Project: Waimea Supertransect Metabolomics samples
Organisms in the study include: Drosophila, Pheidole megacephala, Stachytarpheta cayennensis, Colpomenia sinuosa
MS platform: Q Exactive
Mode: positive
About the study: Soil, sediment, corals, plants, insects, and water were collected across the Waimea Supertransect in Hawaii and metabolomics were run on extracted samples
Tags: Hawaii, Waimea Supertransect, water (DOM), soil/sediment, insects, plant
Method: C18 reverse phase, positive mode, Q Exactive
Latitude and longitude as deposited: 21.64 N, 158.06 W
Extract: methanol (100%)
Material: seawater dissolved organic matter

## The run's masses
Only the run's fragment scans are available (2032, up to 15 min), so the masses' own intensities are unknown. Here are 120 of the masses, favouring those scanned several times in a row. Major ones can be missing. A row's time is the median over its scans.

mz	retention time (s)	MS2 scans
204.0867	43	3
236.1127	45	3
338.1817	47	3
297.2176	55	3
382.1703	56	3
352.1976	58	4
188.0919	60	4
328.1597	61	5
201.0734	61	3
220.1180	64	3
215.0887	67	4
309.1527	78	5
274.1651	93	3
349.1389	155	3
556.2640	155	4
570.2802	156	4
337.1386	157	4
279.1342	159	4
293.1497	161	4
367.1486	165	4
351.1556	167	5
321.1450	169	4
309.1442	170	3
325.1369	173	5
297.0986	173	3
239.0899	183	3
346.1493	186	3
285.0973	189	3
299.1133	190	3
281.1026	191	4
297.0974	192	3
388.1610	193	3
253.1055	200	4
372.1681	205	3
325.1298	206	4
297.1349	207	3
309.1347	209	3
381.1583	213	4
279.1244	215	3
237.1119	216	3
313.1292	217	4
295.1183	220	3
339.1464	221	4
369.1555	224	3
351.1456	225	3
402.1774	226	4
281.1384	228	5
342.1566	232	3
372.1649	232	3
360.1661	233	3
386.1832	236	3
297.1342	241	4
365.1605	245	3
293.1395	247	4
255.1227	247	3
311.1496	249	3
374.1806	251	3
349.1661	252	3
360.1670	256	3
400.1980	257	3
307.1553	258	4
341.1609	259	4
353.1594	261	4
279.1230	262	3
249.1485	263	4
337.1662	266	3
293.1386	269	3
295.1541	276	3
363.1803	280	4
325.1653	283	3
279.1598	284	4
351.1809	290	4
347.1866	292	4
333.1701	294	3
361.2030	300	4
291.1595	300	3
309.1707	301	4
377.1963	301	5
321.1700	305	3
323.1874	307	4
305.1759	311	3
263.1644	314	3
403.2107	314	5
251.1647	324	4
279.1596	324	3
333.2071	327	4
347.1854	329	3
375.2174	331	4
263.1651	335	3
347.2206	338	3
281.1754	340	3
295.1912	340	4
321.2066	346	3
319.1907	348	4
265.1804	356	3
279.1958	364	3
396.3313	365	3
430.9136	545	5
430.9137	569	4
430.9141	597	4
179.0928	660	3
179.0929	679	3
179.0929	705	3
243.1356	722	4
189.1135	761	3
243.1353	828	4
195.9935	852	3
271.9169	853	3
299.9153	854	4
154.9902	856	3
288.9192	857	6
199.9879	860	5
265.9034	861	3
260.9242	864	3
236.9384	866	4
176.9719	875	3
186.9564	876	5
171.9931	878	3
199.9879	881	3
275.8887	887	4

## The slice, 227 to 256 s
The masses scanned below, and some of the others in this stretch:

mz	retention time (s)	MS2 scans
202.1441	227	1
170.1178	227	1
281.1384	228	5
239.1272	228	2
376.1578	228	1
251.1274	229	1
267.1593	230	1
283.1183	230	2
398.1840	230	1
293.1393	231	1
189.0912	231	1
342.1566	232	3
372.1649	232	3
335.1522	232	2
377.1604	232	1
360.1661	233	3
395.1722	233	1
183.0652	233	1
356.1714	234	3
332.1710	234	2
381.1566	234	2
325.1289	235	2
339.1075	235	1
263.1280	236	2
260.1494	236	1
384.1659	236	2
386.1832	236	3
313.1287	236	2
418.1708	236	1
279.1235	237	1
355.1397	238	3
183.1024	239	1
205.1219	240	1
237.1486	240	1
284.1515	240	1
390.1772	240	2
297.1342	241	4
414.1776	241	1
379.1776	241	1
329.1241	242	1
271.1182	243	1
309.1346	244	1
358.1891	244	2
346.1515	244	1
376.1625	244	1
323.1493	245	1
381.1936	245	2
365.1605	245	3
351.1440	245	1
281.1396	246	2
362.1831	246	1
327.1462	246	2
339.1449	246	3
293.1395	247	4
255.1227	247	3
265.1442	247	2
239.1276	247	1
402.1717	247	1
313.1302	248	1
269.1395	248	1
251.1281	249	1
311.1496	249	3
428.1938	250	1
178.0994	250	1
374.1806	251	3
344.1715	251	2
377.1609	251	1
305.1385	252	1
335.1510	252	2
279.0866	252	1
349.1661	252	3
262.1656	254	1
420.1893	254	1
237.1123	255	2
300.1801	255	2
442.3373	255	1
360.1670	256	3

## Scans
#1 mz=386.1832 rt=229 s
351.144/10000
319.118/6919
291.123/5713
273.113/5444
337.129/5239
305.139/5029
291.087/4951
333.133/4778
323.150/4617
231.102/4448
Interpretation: Ion C18H28NO8+, likely [M+NH4]+ of C18H24O8; structure open.
Peak assignments:
  351.144: C18H23O7+ loss of H2O + NH3
  337.129: C17H21O7+
  333.133: C18H21O6+ loss of 2 H2O + NH3
  323.150: C17H23O6+ loss of CH5NO2
  319.118: C17H19O6+
  305.139: C17H21O5+
  291.123: C16H19O5+
  291.087: C15H15O6+
  273.113: C16H17O4+

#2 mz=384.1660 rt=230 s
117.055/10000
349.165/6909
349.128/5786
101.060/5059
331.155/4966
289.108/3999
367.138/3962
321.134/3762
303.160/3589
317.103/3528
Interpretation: Ion C18H26NO8+, likely [M+NH4]+ of C18H22O8; structure open.
Peak assignments:
  349.128: C18H21O7+ loss of H2O + NH3
  321.134: C17H21O6+ loss of CH5NO2
  317.103: C17H17O6+
  289.108: C16H17O5+
  117.055: C5H9O3+
  101.060: C5H9O2+

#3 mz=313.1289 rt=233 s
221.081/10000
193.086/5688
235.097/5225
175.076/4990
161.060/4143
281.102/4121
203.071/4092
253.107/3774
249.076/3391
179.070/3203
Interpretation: Ion C15H21O7+, likely [M+H]+ of C15H20O7; structure open.
Peak assignments:
  281.102: C14H17O6+ loss of CH4O
  249.076: C13H13O5+
  235.097: C13H15O4+ loss of C2H6O3
  221.081: C12H13O4+ loss of C3H8O3
  203.071: C12H11O3+
  193.086: C11H13O3+
  179.070: C10H11O3+
  175.076: C11H11O2+
  161.060: C10H9O2+

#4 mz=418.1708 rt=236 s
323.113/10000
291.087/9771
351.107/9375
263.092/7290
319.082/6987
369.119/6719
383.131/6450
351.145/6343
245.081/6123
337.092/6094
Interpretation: Ion C18H28NO10+, likely [M+NH4]+ of C18H24O10; structure open.
Peak assignments:
  369.119: C17H21O9+
  351.107: C17H19O8+
  337.092: C16H17O8+
  323.113: C16H19O7+
  319.082: C16H15O7+
  291.087: C15H15O6+

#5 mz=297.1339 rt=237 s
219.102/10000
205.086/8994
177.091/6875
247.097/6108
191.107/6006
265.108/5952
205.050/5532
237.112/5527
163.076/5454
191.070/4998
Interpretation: The ion is C15H21O6+.
Peak assignments:
  265.108: C14H17O5+ loss of CH4O
  247.097: C14H15O4+
  219.102: C13H15O3+ loss of C2H6O3
  205.086: C12H13O3+ loss of C3H8O3
  191.107: C12H15O2+
  191.070: C11H11O3+
  177.091: C11H13O2+
  163.076: C10H11O2+

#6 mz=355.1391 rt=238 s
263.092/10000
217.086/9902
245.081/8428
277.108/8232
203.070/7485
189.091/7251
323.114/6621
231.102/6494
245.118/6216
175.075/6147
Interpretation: Tentative composition C17H23O8+.
Peak assignments:
  323.114: C16H19O7+ loss of CH4O
  277.108: C15H17O5+ loss of C2H6O3
  263.092: C14H15O5+ loss of C3H8O3
  245.118: C15H17O3+
  245.081: C14H13O4+
  231.102: C14H15O3+
  217.086: C13H13O3+
  203.070: C12H11O3+
  189.091: C12H13O2+
  175.075: C11H11O2+

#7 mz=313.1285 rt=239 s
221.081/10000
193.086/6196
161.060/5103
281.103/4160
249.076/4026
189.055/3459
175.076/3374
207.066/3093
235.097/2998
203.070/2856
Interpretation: Ion C15H21O7+, likely [M+H]+ of C15H20O7; structure open.
Peak assignments:
  281.103: C14H17O6+ loss of CH4O
  249.076: C13H13O5+
  235.097: C13H15O4+ loss of C2H6O3
  221.081: C12H13O4+ loss of C3H8O3
  207.066: C11H11O4+
  203.070: C12H11O3+
  193.086: C11H13O3+
  175.076: C11H11O2+
  161.060: C10H9O2+

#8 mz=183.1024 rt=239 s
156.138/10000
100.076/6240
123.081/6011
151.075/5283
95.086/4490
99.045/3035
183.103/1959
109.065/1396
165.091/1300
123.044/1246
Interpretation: The ion is C10H15O3+.
Peak assignments:
  183.103: C10H15O3+ (precursor)
  165.091: C10H13O2+ loss of H2O
  151.075: C9H11O2+ loss of CH4O
  123.081: C8H11O+ loss of C2H4O2
  123.044: C7H7O2+ loss of C3H8O
  109.065: C7H9O+ loss of C3H6O2
  99.045: C5H7O2+ loss of C5H8O
  95.086: C7H11+ loss of C3H4O3

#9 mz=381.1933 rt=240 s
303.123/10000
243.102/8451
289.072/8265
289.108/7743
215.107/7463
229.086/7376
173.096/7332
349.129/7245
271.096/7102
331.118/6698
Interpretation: Ion C20H29O7+, likely [M+H]+ of C20H28O7; structure open. This scan alone may not settle the call.
Peak assignments:
  303.123: C17H19O5+
  215.107: C14H15O2+
  173.096: C12H13O+

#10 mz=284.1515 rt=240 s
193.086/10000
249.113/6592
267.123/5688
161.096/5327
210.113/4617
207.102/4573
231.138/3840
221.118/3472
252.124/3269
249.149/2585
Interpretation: Likely calcium adduct ion: CaC11H27NO3Na+.

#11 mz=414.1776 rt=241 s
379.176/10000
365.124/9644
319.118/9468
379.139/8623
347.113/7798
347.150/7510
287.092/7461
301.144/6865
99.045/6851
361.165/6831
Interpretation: Tentative composition C19H28NO9+. This scan alone may not settle the call.
Peak assignments:
  379.139: C19H23O8+ loss of H2O + NH3
  365.124: C18H21O8+
  347.113: C18H19O7+
  319.118: C17H19O6+
  301.144: C18H21O4+
  287.092: C16H15O5+
  99.045: C5H7O2+

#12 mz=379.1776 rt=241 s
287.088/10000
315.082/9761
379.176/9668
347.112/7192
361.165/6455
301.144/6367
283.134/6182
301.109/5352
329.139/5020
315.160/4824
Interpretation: The ion is C20H27O7+. This scan alone may not settle the call.
Peak assignments:
  379.176: C20H27O7+ (precursor)
  361.165: C20H25O6+ loss of H2O
  329.139: C19H21O5+
  315.160: C19H23O4+ loss of CH2O2 + H2O
  301.144: C18H21O4+ loss of C2H6O3
  301.109: C17H17O5+
  283.134: C18H19O3+

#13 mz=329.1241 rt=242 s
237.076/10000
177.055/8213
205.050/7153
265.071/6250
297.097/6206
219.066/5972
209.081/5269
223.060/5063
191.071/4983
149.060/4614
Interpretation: Ion C15H21O8+, likely [M+H]+ of C15H20O8; structure open.
Peak assignments:
  297.097: C14H17O7+ loss of CH4O
  265.071: C13H13O6+
  237.076: C12H13O5+ loss of C3H8O3
  223.060: C11H11O5+
  219.066: C12H11O4+
  209.081: C11H13O4+
  191.071: C11H11O3+
  177.055: C10H9O3+
  149.060: C9H9O2+

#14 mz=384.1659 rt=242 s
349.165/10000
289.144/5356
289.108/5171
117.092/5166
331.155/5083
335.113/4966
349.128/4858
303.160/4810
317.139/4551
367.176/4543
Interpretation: Ion C18H26NO8+, likely [M+NH4]+ of C18H22O8; structure open.
Peak assignments:
  349.128: C18H21O7+ loss of H2O + NH3
  335.113: C17H19O7+
  289.144: C17H21O4+ loss of CH5NO4
  289.108: C16H17O5+
  117.092: C6H13O2+

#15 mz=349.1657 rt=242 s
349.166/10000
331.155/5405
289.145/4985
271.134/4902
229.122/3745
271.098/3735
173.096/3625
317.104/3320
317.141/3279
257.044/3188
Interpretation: The ion is C19H25O6+. This scan alone may not settle the call.
Peak assignments:
  349.166: C19H25O6+ (precursor)
  331.155: C19H23O5+ loss of H2O
  317.141: C18H21O5+ loss of CH4O
  289.145: C17H21O4+ loss of C2H4O2
  271.134: C17H19O3+ loss of C2H6O3
  271.098: C16H15O4+
  229.122: C15H17O2+
  173.096: C12H13O+

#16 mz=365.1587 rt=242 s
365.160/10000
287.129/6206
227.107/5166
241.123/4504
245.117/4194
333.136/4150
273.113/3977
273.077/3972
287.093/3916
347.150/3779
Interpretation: Ion C19H25O7+, likely [M+H]+ of C19H24O7; structure open.
Peak assignments:
  365.160: C19H25O7+ (precursor)
  347.150: C19H23O6+ loss of H2O
  333.136: C18H21O6+ loss of CH4O
  287.129: C17H19O4+ loss of C2H6O3
  287.093: C16H15O5+
  273.113: C16H17O4+ loss of C3H8O3
  241.123: C16H17O2+
  227.107: C15H15O2+

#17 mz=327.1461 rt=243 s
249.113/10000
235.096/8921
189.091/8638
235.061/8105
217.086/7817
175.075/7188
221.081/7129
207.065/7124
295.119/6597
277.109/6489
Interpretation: Likely calcium adduct ion: CaC13H28O5Na+.

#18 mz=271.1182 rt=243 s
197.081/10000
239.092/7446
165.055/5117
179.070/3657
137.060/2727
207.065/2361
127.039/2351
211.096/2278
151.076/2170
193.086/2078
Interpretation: Ion C13H19O6+, likely [M+H]+ of C13H18O6; structure open.
Peak assignments:
  239.092: C12H15O5+ loss of CH4O
  211.096: C11H15O4+ loss of C2H4O2
  207.065: C11H11O4+
  197.081: C10H13O4+ loss of C3H6O2
  193.086: C11H13O3+ loss of C2H6O3
  179.070: C10H11O3+ loss of C3H8O3
  165.055: C9H9O3+
  151.076: C9H11O2+
  137.060: C8H9O2+
  127.039: C6H7O3+

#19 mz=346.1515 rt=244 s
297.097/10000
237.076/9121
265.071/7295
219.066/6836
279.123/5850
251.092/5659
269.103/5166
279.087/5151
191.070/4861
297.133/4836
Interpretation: Comes out with scan 13, and together they fit one molecule, C15H20O8, as [M+H]+ there and [M+NH4]+ here. Without that clue: Likely metal adduct ion.

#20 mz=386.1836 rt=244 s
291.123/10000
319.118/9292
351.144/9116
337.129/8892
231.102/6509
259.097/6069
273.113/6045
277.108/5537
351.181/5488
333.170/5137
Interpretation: Ion C18H28NO8+, likely [M+NH4]+ of C18H24O8; structure open.
Peak assignments:
  351.144: C18H23O7+ loss of H2O + NH3
  337.129: C17H21O7+
  319.118: C17H19O6+
  291.123: C16H19O5+
  277.108: C15H17O5+
  273.113: C16H17O4+
  259.097: C15H15O4+

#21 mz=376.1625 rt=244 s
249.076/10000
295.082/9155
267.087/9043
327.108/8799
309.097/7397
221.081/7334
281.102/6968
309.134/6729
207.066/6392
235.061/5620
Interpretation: Ion C16H26NO9+, likely [M+NH4]+ of C16H22O9; structure open.
Peak assignments:
  327.108: C15H19O8+
  309.097: C15H17O7+
  295.082: C14H15O7+
  281.102: C14H17O6+
  267.087: C13H15O6+
  249.076: C13H13O5+

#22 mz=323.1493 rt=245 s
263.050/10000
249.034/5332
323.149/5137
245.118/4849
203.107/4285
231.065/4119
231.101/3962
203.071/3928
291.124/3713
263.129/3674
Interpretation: Ion C17H23O6+, likely [M+H]+ of C17H22O6; structure open.
Peak assignments:
  323.149: C17H23O6+ (precursor)
  291.124: C16H19O5+ loss of CH4O
  263.129: C15H19O4+ loss of C2H4O2
  245.118: C15H17O3+ loss of C2H6O3
  203.107: C13H15O2+
  203.071: C12H11O3+

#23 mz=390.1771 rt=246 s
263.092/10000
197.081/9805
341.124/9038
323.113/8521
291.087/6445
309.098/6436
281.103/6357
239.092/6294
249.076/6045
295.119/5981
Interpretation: Likely metal adduct ion.

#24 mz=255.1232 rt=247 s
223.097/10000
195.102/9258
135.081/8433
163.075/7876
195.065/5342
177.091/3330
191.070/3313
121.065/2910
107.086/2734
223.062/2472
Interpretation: Ion C13H19O5+, likely [M+H]+ of C13H18O5; structure open.
Peak assignments:
  223.097: C12H15O4+ loss of CH4O
  195.102: C11H15O3+ loss of C2H4O2
  195.065: C10H11O4+ loss of C3H8O
  191.070: C11H11O3+
  177.091: C11H13O2+ loss of C2H6O3
  163.075: C10H11O2+ loss of C3H8O3
  135.081: C9H11O+
  121.065: C8H9O+
  107.086: C8H11+

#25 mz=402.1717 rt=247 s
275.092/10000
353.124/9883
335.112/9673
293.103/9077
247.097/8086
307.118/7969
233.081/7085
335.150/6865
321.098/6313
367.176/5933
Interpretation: Likely metal adduct ion.

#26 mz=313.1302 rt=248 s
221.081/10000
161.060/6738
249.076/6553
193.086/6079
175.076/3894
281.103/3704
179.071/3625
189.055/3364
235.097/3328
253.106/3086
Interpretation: Ion C15H21O7+, likely [M+H]+ of C15H20O7; structure open.
Peak assignments:
  281.103: C14H17O6+ loss of CH4O
  249.076: C13H13O5+
  235.097: C13H15O4+ loss of C2H6O3
  221.081: C12H13O4+ loss of C3H8O3
  193.086: C11H13O3+
  179.071: C10H11O3+
  175.076: C11H11O2+
  161.060: C10H9O2+

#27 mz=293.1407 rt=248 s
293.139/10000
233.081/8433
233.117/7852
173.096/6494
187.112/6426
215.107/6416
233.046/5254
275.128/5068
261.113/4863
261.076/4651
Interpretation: The ion is C16H21O5+.
Peak assignments:
  293.139: C16H21O5+ (precursor)
  275.128: C16H19O4+ loss of H2O
  261.113: C15H17O4+ loss of CH4O
  233.117: C14H17O3+ loss of C2H4O2
  233.081: C13H13O4+ loss of C3H8O
  215.107: C14H15O2+ loss of C2H6O3
  187.112: C13H15O+
  173.096: C12H13O+

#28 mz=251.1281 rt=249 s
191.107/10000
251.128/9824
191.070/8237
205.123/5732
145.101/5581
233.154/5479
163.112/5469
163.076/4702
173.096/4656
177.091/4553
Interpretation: The ion is C14H19O4+.
Peak assignments:
  251.128: C14H19O4+ (precursor)
  205.123: C13H17O2+ loss of CH2O2
  191.107: C12H15O2+ loss of C2H4O2
  191.070: C11H11O3+ loss of C3H8O
  177.091: C11H13O2+ loss of C3H6O2
  173.096: C12H13O+ loss of C2H6O3
  163.112: C11H15O+ loss of C3H4O3
  163.076: C10H11O2+ loss of C4H8O2
  145.101: C11H13+

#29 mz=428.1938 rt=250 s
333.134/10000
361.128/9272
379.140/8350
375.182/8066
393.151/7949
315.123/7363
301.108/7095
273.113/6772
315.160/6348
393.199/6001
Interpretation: Likely metal adduct ion.

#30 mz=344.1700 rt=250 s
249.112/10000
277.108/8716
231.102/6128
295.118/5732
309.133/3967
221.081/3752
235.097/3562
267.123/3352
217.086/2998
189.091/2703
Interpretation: Likely calcium adduct ion: CaC13H31NO5Na+.

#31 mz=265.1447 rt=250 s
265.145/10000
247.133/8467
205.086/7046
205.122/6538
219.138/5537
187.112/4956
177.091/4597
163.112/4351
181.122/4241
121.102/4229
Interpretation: The ion is C15H21O4+.
Peak assignments:
  265.145: C15H21O4+ (precursor)
  247.133: C15H19O3+ loss of H2O
  219.138: C14H19O2+ loss of CH2O2
  205.122: C13H17O2+ loss of C2H4O2
  205.086: C12H13O3+ loss of C3H8O
  187.112: C13H15O+ loss of C2H6O3
  181.122: C11H17O2+ loss of C4H4O2
  177.091: C11H13O2+ loss of C4H8O2
  163.112: C11H15O+
  121.102: C9H13+

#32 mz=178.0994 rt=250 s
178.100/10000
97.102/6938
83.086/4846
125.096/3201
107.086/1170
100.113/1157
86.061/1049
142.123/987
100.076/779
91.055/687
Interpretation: Tentatively 8-chlorooctanamide, NC(=O)CCCCCCCCl (C8H16ClNO, [M+H]+).
Peak assignments:
  178.100: C8H17ClNO+ (precursor)
  142.123: C8H16NO+ loss of HCl
  100.113: C6H14N+ loss of C2H3ClO
  100.076: C5H10NO+ loss of C3H7Cl
  97.102: C7H13+ loss of CH4ClNO
  86.061: C4H8NO+ loss of C4H9Cl
  83.086: C6H11+ loss of C2H6ClNO
Chance of each structure for C8H16ClNO [M+H]+:
  0.64 8-chlorooctanamide, NC(=O)CCCCCCCCl
  0.36 something else

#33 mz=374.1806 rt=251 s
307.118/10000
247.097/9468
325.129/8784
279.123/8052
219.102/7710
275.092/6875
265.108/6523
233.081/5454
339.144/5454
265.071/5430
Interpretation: Ion C17H28NO8+, likely [M+NH4]+ of C17H24O8; structure open.
Peak assignments:
  339.144: C17H23O7+ loss of H2O + NH3
  325.129: C16H21O7+
  307.118: C16H19O6+
  279.123: C15H19O5+
  275.092: C15H15O5+
  265.108: C14H17O5+
  247.097: C14H15O4+

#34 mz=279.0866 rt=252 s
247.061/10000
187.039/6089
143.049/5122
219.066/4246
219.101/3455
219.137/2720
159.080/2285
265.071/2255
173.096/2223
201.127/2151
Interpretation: The ion is C14H15O6+.
Peak assignments:
  265.071: C13H13O6+ loss of CH2
  247.061: C13H11O5+ loss of CH4O
  219.066: C12H11O4+ loss of C2H4O2
  187.039: C11H7O3+ loss of C3H8O3
  173.096: C12H13O+
  159.080: C11H11O+
  143.049: C10H7O+

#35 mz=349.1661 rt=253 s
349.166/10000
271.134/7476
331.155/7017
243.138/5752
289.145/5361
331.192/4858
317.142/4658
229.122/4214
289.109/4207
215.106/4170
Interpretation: The ion is C19H25O6+.
Peak assignments:
  349.166: C19H25O6+ (precursor)
  331.155: C19H23O5+ loss of H2O
  289.145: C17H21O4+ loss of C2H4O2
  289.109: C16H17O5+ loss of C3H8O
  271.134: C17H19O3+ loss of C2H6O3
  243.138: C16H19O2+
  215.106: C14H15O2+

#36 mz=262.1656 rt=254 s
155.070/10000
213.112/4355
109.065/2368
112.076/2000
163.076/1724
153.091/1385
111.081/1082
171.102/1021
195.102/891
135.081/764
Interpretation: Ion C12H24NO5+, likely [M+NH4]+ of C12H20O5; structure open.
Peak assignments:
  213.112: C11H17O4+
  195.102: C11H15O3+
  171.102: C9H15O3+ loss of C3H9NO2
  163.076: C10H11O2+
  153.091: C9H13O2+
  135.081: C9H11O+
  111.081: C7H11O+
  109.065: C7H9O+

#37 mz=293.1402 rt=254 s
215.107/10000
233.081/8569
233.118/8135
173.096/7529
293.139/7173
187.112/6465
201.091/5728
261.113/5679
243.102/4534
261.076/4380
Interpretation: The ion is C16H21O5+.
Peak assignments:
  293.139: C16H21O5+ (precursor)
  261.113: C15H17O4+ loss of CH4O
  243.102: C15H15O3+
  233.118: C14H17O3+ loss of C2H4O2
  233.081: C13H13O4+ loss of C3H8O
  215.107: C14H15O2+ loss of C2H6O3
  201.091: C13H13O2+ loss of C3H8O3
  187.112: C13H15O+
  173.096: C12H13O+

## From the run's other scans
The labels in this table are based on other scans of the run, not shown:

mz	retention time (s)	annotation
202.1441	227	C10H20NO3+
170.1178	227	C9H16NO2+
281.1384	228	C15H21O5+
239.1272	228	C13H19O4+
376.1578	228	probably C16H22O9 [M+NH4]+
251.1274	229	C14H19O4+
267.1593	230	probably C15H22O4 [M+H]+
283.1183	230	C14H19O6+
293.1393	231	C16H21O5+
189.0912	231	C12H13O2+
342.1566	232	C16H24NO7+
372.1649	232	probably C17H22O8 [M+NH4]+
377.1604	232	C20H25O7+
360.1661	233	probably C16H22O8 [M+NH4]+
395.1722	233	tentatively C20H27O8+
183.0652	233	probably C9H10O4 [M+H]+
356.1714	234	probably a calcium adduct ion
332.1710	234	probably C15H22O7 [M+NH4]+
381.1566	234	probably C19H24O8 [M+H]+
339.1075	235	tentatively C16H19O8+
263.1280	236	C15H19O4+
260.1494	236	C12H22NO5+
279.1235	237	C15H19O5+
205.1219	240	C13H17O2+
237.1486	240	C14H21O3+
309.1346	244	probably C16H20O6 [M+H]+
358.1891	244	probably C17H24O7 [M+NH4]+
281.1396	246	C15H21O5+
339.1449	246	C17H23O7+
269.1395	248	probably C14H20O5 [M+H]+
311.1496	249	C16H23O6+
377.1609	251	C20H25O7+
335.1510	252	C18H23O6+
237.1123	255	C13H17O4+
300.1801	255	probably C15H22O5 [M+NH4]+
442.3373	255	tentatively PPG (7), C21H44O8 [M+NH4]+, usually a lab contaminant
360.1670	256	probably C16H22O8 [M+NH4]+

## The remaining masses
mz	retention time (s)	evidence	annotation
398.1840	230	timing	probably [M+NH4]+ of the molecule that gives 381.1566 (C19H24O8)
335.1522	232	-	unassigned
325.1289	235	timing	probably [M+H-H2O]+ of the molecule that gives 360.1661 (C16H22O8)
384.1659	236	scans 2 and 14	probably C18H22O8 [M+NH4]+
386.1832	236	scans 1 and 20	probably C18H24O8 [M+NH4]+
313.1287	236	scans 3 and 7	probably C15H20O7 [M+H]+
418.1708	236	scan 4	probably C18H24O10 [M+NH4]+
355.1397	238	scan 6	tentatively C17H23O8+
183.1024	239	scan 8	C10H15O3+
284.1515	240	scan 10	probably a calcium adduct ion
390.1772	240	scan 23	probably a metal adduct ion
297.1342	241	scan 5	C15H21O6+
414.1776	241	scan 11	tentatively C19H28NO9+
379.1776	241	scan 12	probably C20H27O7+
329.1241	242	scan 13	probably C15H20O8 [M+H]+
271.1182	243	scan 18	probably C13H18O6 [M+H]+
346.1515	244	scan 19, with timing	probably [M+NH4]+ of the molecule that gives 329.1241 (C15H20O8)
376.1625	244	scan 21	probably C16H22O9 [M+NH4]+
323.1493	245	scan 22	probably C17H22O6 [M+H]+
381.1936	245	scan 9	probably C20H28O7 [M+H]+
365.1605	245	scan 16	probably C19H24O7 [M+H]+
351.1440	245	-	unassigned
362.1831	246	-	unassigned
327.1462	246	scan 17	probably a calcium adduct ion
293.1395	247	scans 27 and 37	C16H21O5+
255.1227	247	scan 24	probably C13H18O5 [M+H]+
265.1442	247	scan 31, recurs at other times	C15H21O4+ (perhaps background, or a peak's tail)
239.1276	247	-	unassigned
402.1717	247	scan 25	probably a metal adduct ion
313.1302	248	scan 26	probably C15H20O7 [M+H]+
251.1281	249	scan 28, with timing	probably [M+H-H2O]+ of the molecule that gives 269.1395 (C14H20O5)
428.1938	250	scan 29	probably a metal adduct ion
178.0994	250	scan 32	tentatively 8-chlorooctanamide, C8H16ClNO [M+H]+
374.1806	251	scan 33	probably C17H24O8 [M+NH4]+
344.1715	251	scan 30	probably a calcium adduct ion
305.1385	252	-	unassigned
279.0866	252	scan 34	C14H15O6+
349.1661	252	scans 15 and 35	probably C19H25O6+
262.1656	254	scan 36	probably C12H20O5 [M+NH4]+
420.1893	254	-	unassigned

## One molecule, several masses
- At 233 s, 2 masses probably come from one molecule, C16H22O8: 360.1661 [M+NH4]+ and 325.1289 [M+H-H2O]+.
- At 234 s, 2 masses probably come from one molecule, C19H24O8: 381.1566 [M+H]+ and 398.1840 [M+NH4]+.
- At 242 s, 2 masses probably come from one molecule, C15H20O8: 329.1241 [M+H]+ and 346.1515 [M+NH4]+.
- At 248 s, 2 masses probably come from one molecule, C14H20O5: 269.1395 [M+H]+ and 251.1281 [M+H-H2O]+.